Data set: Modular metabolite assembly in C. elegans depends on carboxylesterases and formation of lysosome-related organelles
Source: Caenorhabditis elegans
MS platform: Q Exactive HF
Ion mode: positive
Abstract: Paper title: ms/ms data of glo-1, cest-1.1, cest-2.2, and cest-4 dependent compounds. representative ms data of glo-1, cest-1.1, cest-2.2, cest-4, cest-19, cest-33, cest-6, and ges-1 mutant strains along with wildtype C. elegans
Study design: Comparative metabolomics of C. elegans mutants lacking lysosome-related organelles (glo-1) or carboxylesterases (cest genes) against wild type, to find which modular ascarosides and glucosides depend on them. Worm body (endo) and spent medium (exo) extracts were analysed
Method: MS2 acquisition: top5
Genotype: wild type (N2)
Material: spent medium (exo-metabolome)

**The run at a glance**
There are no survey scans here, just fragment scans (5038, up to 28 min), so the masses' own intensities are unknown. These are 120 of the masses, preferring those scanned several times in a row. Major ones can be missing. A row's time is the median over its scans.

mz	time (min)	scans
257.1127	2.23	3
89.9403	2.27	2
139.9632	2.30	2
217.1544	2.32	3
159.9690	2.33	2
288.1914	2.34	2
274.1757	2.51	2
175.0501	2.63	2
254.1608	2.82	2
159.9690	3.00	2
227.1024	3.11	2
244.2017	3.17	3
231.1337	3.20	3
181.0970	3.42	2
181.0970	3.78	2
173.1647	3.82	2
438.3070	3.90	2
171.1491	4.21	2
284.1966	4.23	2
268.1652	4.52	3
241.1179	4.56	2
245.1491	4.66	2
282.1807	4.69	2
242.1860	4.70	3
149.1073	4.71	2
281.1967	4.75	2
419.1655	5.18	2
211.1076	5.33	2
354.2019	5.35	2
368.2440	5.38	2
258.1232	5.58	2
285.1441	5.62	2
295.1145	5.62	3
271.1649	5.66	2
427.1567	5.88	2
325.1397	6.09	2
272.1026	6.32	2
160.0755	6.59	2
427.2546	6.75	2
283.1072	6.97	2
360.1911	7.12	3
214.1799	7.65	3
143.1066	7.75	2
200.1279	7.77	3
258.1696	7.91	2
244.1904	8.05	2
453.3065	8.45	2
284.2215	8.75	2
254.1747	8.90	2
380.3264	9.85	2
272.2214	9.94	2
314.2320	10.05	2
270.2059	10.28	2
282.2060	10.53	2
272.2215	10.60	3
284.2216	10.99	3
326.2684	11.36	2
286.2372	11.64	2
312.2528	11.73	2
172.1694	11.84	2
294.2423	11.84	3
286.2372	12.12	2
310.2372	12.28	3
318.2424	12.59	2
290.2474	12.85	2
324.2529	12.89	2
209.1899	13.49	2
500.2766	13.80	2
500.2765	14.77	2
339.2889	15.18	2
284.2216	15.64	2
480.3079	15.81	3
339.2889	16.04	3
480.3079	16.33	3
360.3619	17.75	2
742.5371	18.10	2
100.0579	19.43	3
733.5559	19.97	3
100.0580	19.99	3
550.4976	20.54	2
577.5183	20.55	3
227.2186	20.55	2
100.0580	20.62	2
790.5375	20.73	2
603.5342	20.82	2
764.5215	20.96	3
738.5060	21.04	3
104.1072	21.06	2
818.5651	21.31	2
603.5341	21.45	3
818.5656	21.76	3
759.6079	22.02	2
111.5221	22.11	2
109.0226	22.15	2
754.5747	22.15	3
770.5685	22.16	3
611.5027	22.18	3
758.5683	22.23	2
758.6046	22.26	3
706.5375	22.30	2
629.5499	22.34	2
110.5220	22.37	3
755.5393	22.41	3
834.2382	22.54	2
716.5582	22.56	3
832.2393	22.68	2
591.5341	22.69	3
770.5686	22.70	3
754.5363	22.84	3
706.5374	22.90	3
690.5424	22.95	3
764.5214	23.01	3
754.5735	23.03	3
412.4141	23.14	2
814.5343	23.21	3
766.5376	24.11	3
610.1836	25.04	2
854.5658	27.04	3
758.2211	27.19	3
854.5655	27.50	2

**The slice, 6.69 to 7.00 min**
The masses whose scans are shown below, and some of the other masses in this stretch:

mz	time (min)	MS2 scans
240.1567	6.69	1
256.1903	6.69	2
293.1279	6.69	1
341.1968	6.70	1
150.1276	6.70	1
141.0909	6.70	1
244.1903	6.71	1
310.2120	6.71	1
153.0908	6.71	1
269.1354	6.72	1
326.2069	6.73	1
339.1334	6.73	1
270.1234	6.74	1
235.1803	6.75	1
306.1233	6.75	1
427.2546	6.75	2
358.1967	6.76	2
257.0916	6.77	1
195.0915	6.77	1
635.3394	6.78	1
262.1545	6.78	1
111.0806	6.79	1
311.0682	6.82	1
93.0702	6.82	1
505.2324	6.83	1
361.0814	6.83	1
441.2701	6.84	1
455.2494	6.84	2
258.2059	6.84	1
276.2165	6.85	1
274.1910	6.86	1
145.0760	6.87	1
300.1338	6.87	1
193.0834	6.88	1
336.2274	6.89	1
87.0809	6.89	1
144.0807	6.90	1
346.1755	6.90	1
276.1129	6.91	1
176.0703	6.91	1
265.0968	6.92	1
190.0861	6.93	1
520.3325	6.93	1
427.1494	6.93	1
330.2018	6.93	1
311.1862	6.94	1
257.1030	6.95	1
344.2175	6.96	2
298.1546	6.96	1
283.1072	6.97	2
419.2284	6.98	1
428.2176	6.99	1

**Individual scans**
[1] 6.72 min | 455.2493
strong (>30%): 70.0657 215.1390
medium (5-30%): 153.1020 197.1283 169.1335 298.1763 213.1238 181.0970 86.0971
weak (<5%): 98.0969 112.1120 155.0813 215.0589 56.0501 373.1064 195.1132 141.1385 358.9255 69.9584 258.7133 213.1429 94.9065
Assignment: C21H35N4O7+; most likely C21H34N4O7 as [M+H]+. No structure assigned.
Assigned peaks:
  298.1763 = C14H24N3O4+
  215.1390 = C10H19N2O3+
  213.1238 = C10H17N2O3+
  197.1283 = C10H17N2O2+
  181.0970 = C9H13N2O2+
  169.1335 = C9H17N2O+
  155.0813 = C7H11N2O2+
  153.1020 = C8H13N2O+
  112.1120 = C7H14N+
  98.0969 = C6H12N+
  86.0971 = C5H12N+
  70.0657 = C4H8N+

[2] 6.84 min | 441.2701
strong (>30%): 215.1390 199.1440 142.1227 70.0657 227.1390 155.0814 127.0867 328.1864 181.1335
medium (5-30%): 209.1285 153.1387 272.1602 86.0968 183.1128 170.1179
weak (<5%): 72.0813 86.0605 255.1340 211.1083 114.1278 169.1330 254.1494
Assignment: C21H37N4O6+; most likely C21H36N4O6 as [M+H]+. No structure assigned.
Assigned peaks:
  255.1340 = C12H19N2O4+
  227.1390 = C11H19N2O3+
  215.1390 = C10H19N2O3+
  211.1083 = C10H15N2O3+
  209.1285 = C11H17N2O2+
  199.1440 = C10H19N2O2+
  183.1128 = C9H15N2O2+
  181.1335 = C10H17N2O+
  170.1179 = C9H16NO2+
  155.0814 = C7H11N2O2+
  153.1387 = C9H17N2+
  142.1227 = C8H16NO+
  127.0867 = C6H11N2O+
  86.0968 = C5H12N+
  86.0605 = C4H8NO+
  72.0813 = C4H10N+
  70.0657 = C4H8N+

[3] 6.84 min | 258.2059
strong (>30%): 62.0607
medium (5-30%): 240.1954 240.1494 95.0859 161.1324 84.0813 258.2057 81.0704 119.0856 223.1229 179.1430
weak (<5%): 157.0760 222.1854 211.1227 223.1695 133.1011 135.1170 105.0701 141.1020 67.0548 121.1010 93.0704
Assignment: A weak lead: NAE 12:1;O, C14H27NO3, [M+H]+.
Assigned peaks:
  258.2057 = C14H28NO3+ (precursor)
  222.1854 = C14H24NO+ loss of 2 H2O
  179.1430 = C12H19O+
  161.1324 = C12H17+
  119.0856 = C9H11+
  95.0859 = C7H11+
  84.0813 = C5H10N+
  81.0704 = C6H9+
  62.0607 = C2H8NO+

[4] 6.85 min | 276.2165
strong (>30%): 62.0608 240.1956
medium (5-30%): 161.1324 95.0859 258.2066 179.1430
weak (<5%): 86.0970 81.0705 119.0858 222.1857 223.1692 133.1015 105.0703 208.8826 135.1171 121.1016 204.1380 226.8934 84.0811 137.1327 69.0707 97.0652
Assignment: C14H30NO4+; most likely C14H29NO4 as [M+H]+. No structure assigned.
Assigned peaks:
  258.2066 = C14H28NO3+ loss of H2O
  240.1956 = C14H26NO2+ loss of 2 H2O
  179.1430 = C12H19O+
  161.1324 = C12H17+
  119.0858 = C9H11+
  95.0859 = C7H11+
  86.0970 = C5H12N+
  81.0705 = C6H9+
  62.0608 = C2H8NO+

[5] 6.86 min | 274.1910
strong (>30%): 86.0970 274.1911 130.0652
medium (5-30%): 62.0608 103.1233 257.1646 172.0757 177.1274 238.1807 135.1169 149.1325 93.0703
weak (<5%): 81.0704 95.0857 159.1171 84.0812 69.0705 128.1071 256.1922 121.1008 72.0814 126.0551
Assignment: C16H24N3O+; most likely C16H23N3O as [M+H]+. No structure assigned.
Possible structures for C16H23N3O [M+H]+ (probability):
  NCCCCCNC(=O)CCc1c[nH]c2ccccc12 (in silico) 0.20
  something else 0.80
Assigned peaks:
  274.1911 = C16H24N3O+ (precursor)
  177.1274 = C12H17O+ loss of C4H7N3
  172.0757 = C11H10NO+
  159.1171 = C12H15+
  149.1325 = C11H17+
  135.1169 = C10H15+
  130.0652 = C9H8N+
  103.1233 = C5H15N2+
  95.0857 = C7H11+
  93.0703 = C7H9+
  86.0970 = C5H12N+
  81.0704 = C6H9+
  62.0608 = C2H8NO+

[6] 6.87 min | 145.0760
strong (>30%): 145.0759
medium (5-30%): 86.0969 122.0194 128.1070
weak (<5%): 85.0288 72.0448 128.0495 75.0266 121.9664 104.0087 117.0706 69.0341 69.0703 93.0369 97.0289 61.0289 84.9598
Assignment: By mass alone: 128.0495 C9H6N+, 117.0706 C9H9+, 69.0703 C5H9+. No formula scored well. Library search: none.

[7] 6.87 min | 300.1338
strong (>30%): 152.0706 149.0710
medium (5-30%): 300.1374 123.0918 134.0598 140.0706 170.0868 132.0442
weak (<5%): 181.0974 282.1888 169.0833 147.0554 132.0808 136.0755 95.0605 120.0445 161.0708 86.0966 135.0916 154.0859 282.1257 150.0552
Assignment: C16H18N3O3+; most likely C16H17N3O3 as [M+H]+. No structure assigned.
Assigned peaks:
  300.1374 = C16H18N3O3+ (precursor)
  181.0974 = C9H13N2O2+
  152.0706 = C8H10NO2+
  149.0710 = C8H9N2O+
  140.0706 = C7H10NO2+
  134.0598 = C8H8NO+
  132.0442 = C8H6NO+
  123.0918 = C7H11N2+

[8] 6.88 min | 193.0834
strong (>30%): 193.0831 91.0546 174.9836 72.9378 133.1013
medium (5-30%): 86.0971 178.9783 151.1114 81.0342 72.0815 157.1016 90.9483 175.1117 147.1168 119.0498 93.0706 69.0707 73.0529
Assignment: By mass alone: 93.0706 C7H9+, 81.0342 C5H5O+. No formula scored well. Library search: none.

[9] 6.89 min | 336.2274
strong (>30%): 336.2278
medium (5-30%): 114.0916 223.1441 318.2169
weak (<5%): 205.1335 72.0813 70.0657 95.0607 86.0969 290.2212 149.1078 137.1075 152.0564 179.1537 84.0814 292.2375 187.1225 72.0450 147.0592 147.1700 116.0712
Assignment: Ion formula probably C18H30N3O3+.
Assigned peaks:
  336.2278 = C18H30N3O3+ (precursor)
  223.1441 = C12H19N2O2+
  205.1335 = C12H17N2O+
  149.1078 = C9H13N2+
  137.1075 = C8H13N2+
  114.0916 = C6H12NO+
  95.0607 = C5H7N2+
  86.0969 = C5H12N+
  84.0814 = C5H10N+
  72.0813 = C4H10N+
  72.0450 = C3H6NO+
  70.0657 = C4H8N+

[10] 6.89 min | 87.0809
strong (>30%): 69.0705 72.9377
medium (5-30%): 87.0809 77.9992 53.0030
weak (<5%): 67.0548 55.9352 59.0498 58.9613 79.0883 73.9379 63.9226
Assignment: Ion formula C5H11O+; adduct and structure open.
Possible structures for C5H10O [M+H]+ (probability):
  Cyclopentanol, OC1CCCC1 0.18
  2-methyl-3-buten-2-ol, C=CC(C)(C)O 0.05
  2-Methyltetrahydrofuran, CC1CCCO1 0.05
  3-Methyl-3-buten-2-ol, (R)-, C=C(C)C(C)O 0.03
  something else 0.69
Assigned peaks:
  87.0809 = C5H11O+ (precursor)
  69.0705 = C5H9+ loss of H2O

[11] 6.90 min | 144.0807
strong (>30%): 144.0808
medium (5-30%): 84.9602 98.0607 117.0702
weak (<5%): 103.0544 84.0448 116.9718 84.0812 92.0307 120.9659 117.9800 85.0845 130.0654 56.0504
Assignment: Ion formula probably C10H10N+.

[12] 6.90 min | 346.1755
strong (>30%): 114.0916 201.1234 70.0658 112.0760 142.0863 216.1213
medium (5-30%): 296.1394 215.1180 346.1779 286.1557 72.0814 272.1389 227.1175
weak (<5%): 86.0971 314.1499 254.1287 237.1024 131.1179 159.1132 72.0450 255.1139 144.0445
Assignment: Ion formula probably C18H24N3O4+.
Assigned peaks:
  346.1779 = C18H24N3O4+ (precursor)
  314.1499 = C17H20N3O3+ loss of CH4O
  296.1394 = C17H18N3O2+
  286.1557 = C16H20N3O2+ loss of C2H4O2
  254.1287 = C15H16N3O+ loss of C3H8O3
  237.1024 = C15H13N2O+
  215.1180 = C13H15N2O+
  201.1234 = C9H17N2O3+
  142.0863 = C7H12NO2+
  114.0916 = C6H12NO+
  112.0760 = C6H10NO+
  86.0971 = C5H12N+
  72.0814 = C4H10N+
  70.0658 = C4H8N+

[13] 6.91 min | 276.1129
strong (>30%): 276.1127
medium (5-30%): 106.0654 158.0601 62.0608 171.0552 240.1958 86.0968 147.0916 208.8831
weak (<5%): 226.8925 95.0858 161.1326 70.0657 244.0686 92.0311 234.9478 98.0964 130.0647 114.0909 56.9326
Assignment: Ion formula probably C17H14N3O+.
Assigned peaks:
  276.1127 = C17H14N3O+ (precursor)
  171.0552 = C10H7N2O+
  158.0601 = C10H8NO+
  130.0647 = C9H8N+
  106.0654 = C7H8N+

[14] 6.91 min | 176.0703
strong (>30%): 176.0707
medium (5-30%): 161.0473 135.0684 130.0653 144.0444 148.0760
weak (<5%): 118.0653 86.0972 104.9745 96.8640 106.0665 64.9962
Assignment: C10H10NO2+; most likely C10H9NO2 as [M+H]+. No structure assigned.
Assigned peaks:
  176.0707 = C10H10NO2+ (precursor)
  161.0473 = C9H7NO2+•
  148.0760 = C9H10NO+ loss of CO
  144.0444 = C9H6NO+ loss of CH4O
  135.0684 = C8H9NO+•
  130.0653 = C9H8N+ loss of CH2O2
  118.0653 = C8H8N+ loss of C2H2O2

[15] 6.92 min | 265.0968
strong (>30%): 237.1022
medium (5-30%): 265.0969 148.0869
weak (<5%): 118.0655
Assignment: Ion formula probably C16H13N2O2+.
Assigned peaks:
  265.0969 = C16H13N2O2+ (precursor)
  237.1022 = C15H13N2O+ loss of CO

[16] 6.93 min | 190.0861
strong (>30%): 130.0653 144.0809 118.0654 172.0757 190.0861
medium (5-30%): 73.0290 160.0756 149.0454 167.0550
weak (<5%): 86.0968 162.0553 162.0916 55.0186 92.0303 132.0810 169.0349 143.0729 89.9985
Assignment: C11H12NO2+; most likely C11H11NO2 as [M+H]+. No structure assigned.
Possible structures for C11H11NO2 [M+H]+ (probability):
  2-hydroxy-3-(1H-indol-3-yl)propanal, O=CC(O)Cc1c[nH]c2ccccc12 0.16
  2-hydroxy-3-(1H-indol-2-yl)propanal, O=CC(O)Cc1cc2ccccc2[nH]1 0.05
  something else 0.79
Assigned peaks:
  190.0861 = C11H12NO2+ (precursor)
  172.0757 = C11H10NO+ loss of H2O
  160.0756 = C10H10NO+ loss of CH2O
  144.0809 = C10H10N+ loss of CH2O2
  130.0653 = C9H8N+ loss of C2H4O2
  118.0654 = C8H8N+ loss of C3H4O2
  73.0290 = C3H5O2+

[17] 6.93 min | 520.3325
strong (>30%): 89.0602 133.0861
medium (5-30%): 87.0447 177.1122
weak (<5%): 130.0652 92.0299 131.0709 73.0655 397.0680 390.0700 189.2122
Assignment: C22H46O12, seen as [M+NH4]+. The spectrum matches undecaethylene glycol, OCCOCCOCCOCCOCCOCCOCCOCCOCCOCCOCCO (MSI level 2).
Assigned peaks:
  177.1122 = C8H17O4+
  133.0861 = C6H13O3+
  131.0709 = C6H11O3+
  89.0602 = C4H9O2+
  87.0447 = C4H7O2+
  73.0655 = C4H9O+

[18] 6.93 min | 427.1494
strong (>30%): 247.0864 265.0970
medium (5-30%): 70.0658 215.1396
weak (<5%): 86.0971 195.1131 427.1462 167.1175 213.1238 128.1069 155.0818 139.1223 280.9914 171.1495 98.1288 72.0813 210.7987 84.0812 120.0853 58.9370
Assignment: C22H23N2O7+; most likely C22H22N2O7 as [M+H]+. No structure assigned.
Possible structures for C22H22N2O7 [M+H]+ (probability):
  OCC1OC(OCc2ccoc2-c2nccc3c2[nH]c2ccccc23)C(O)C(O)C1O (in silico) 0.09
  OCC1OC(OCc2ccc(-c3nccc4c3[nH]c3ccccc34)o2)C(O)C(O)C1O (in silico) 0.03
  OCC1OC(OCc2ccc(-c3nccc4[nH]c5ccccc5c34)o2)C(O)C(O)C1O (in silico) 0.03
  something else 0.85
Assigned peaks:
  427.1462 = C22H23N2O7+ (precursor)
  265.0970 = C16H13N2O2+
  247.0864 = C16H11N2O+
  195.1131 = C10H15N2O2+
  86.0971 = C5H12N+
  70.0658 = C4H8N+

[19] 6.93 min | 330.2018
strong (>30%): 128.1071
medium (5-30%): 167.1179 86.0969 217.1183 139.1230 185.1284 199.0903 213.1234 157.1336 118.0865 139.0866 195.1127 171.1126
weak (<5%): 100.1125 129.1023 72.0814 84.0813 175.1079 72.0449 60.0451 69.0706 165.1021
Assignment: C15H28N3O5+; most likely C15H27N3O5 as [M+H]+. No structure assigned. Class: Carboxylic acids and derivatives.
Assigned peaks:
  217.1183 = C9H17N2O4+
  213.1234 = C10H17N2O3+
  195.1127 = C10H15N2O2+
  185.1284 = C9H17N2O2+
  171.1126 = C8H15N2O2+
  167.1179 = C9H15N2O+
  157.1336 = C8H17N2O+
  139.1230 = C8H15N2+
  139.0866 = C7H11N2O+
  128.1071 = C7H14NO+
  118.0865 = C5H12NO2+
  100.1125 = C6H14N+
  86.0969 = C5H12N+

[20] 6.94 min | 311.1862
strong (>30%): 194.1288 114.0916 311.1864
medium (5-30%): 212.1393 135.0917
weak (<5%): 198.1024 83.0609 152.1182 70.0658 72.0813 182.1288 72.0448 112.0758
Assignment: Level 4: C18H22N4O | [M+H]+.
Assigned peaks:
  311.1864 = C18H23N4O+ (precursor)
  198.1024 = C12H12N3+
  194.1288 = C10H16N3O+
  135.0917 = C8H11N2+
  114.0916 = C6H12NO+

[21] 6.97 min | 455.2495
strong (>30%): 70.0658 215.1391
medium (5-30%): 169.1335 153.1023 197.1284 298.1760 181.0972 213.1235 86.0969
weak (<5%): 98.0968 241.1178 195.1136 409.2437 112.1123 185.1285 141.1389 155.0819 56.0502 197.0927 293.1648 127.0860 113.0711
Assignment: C21H35N4O7+; most likely C21H34N4O7 as [M+H]+. No structure assigned.
Assigned peaks:
  215.1391 = C10H19N2O3+
  213.1235 = C10H17N2O3+
  197.1284 = C10H17N2O2+
  181.0972 = C9H13N2O2+
  169.1335 = C9H17N2O+
  153.1023 = C8H13N2O+
  98.0968 = C6H12N+
  86.0969 = C5H12N+
  70.0658 = C4H8N+

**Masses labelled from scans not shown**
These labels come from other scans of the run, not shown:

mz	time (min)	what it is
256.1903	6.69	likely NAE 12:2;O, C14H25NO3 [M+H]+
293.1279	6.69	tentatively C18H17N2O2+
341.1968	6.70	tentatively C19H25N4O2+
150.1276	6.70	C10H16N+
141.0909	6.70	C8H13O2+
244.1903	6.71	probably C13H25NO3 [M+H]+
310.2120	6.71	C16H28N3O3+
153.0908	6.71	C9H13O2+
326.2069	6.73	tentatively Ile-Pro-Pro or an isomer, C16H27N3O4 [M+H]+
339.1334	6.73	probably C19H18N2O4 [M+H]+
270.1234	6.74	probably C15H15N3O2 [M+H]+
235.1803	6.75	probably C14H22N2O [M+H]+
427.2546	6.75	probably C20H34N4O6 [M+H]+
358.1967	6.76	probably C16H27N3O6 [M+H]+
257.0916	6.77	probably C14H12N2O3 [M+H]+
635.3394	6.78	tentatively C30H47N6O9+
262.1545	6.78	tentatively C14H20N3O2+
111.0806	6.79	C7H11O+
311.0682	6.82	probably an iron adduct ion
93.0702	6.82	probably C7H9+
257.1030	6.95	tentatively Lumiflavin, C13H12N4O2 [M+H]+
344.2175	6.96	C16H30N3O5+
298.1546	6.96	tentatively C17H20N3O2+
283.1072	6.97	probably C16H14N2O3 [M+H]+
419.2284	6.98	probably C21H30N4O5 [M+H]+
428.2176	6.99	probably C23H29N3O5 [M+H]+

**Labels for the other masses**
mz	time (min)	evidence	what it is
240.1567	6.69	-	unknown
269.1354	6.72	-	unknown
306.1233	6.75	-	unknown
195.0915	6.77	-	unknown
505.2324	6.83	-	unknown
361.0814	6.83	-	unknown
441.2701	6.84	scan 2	probably C21H36N4O6 [M+H]+
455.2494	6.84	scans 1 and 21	probably C21H34N4O7 [M+H]+
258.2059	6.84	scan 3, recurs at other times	tentatively NAE 12:1;O, C14H27NO3 [M+H]+ (perhaps background, or a peak's tail)
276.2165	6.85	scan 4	probably C14H29NO4 [M+H]+
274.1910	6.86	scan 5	probably C16H23N3O [M+H]+
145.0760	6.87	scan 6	unknown
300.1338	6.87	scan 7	probably C16H17N3O3 [M+H]+
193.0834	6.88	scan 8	unknown
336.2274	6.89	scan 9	tentatively C18H30N3O3+
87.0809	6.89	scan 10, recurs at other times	C5H11O+ (perhaps background, or a peak's tail)
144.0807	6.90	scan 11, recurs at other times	tentatively C10H10N+ (perhaps background, or a peak's tail)
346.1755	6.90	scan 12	tentatively C18H24N3O4+
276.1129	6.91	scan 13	tentatively C17H14N3O+
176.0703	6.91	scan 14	probably C10H9NO2 [M+H]+
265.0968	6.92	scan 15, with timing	probably [M+H-H2O]+ of the molecule that gives 283.1072 (C16H14N2O3)
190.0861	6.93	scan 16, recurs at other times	probably C11H11NO2 [M+H]+ (perhaps background, or a peak's tail)
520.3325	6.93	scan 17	putatively undecaethylene glycol, C22H46O12 [M+NH4]+, usually a lab contaminant
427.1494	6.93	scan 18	probably C22H22N2O7 [M+H]+
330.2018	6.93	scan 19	probably C15H27N3O5 [M+H]+
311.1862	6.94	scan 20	probably C18H22N4O [M+H]+

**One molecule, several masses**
- At 6.97 min, 2 masses probably come from one molecule, C16H14N2O3: 283.1072 [M+H]+ and 265.0968 [M+H-H2O]+.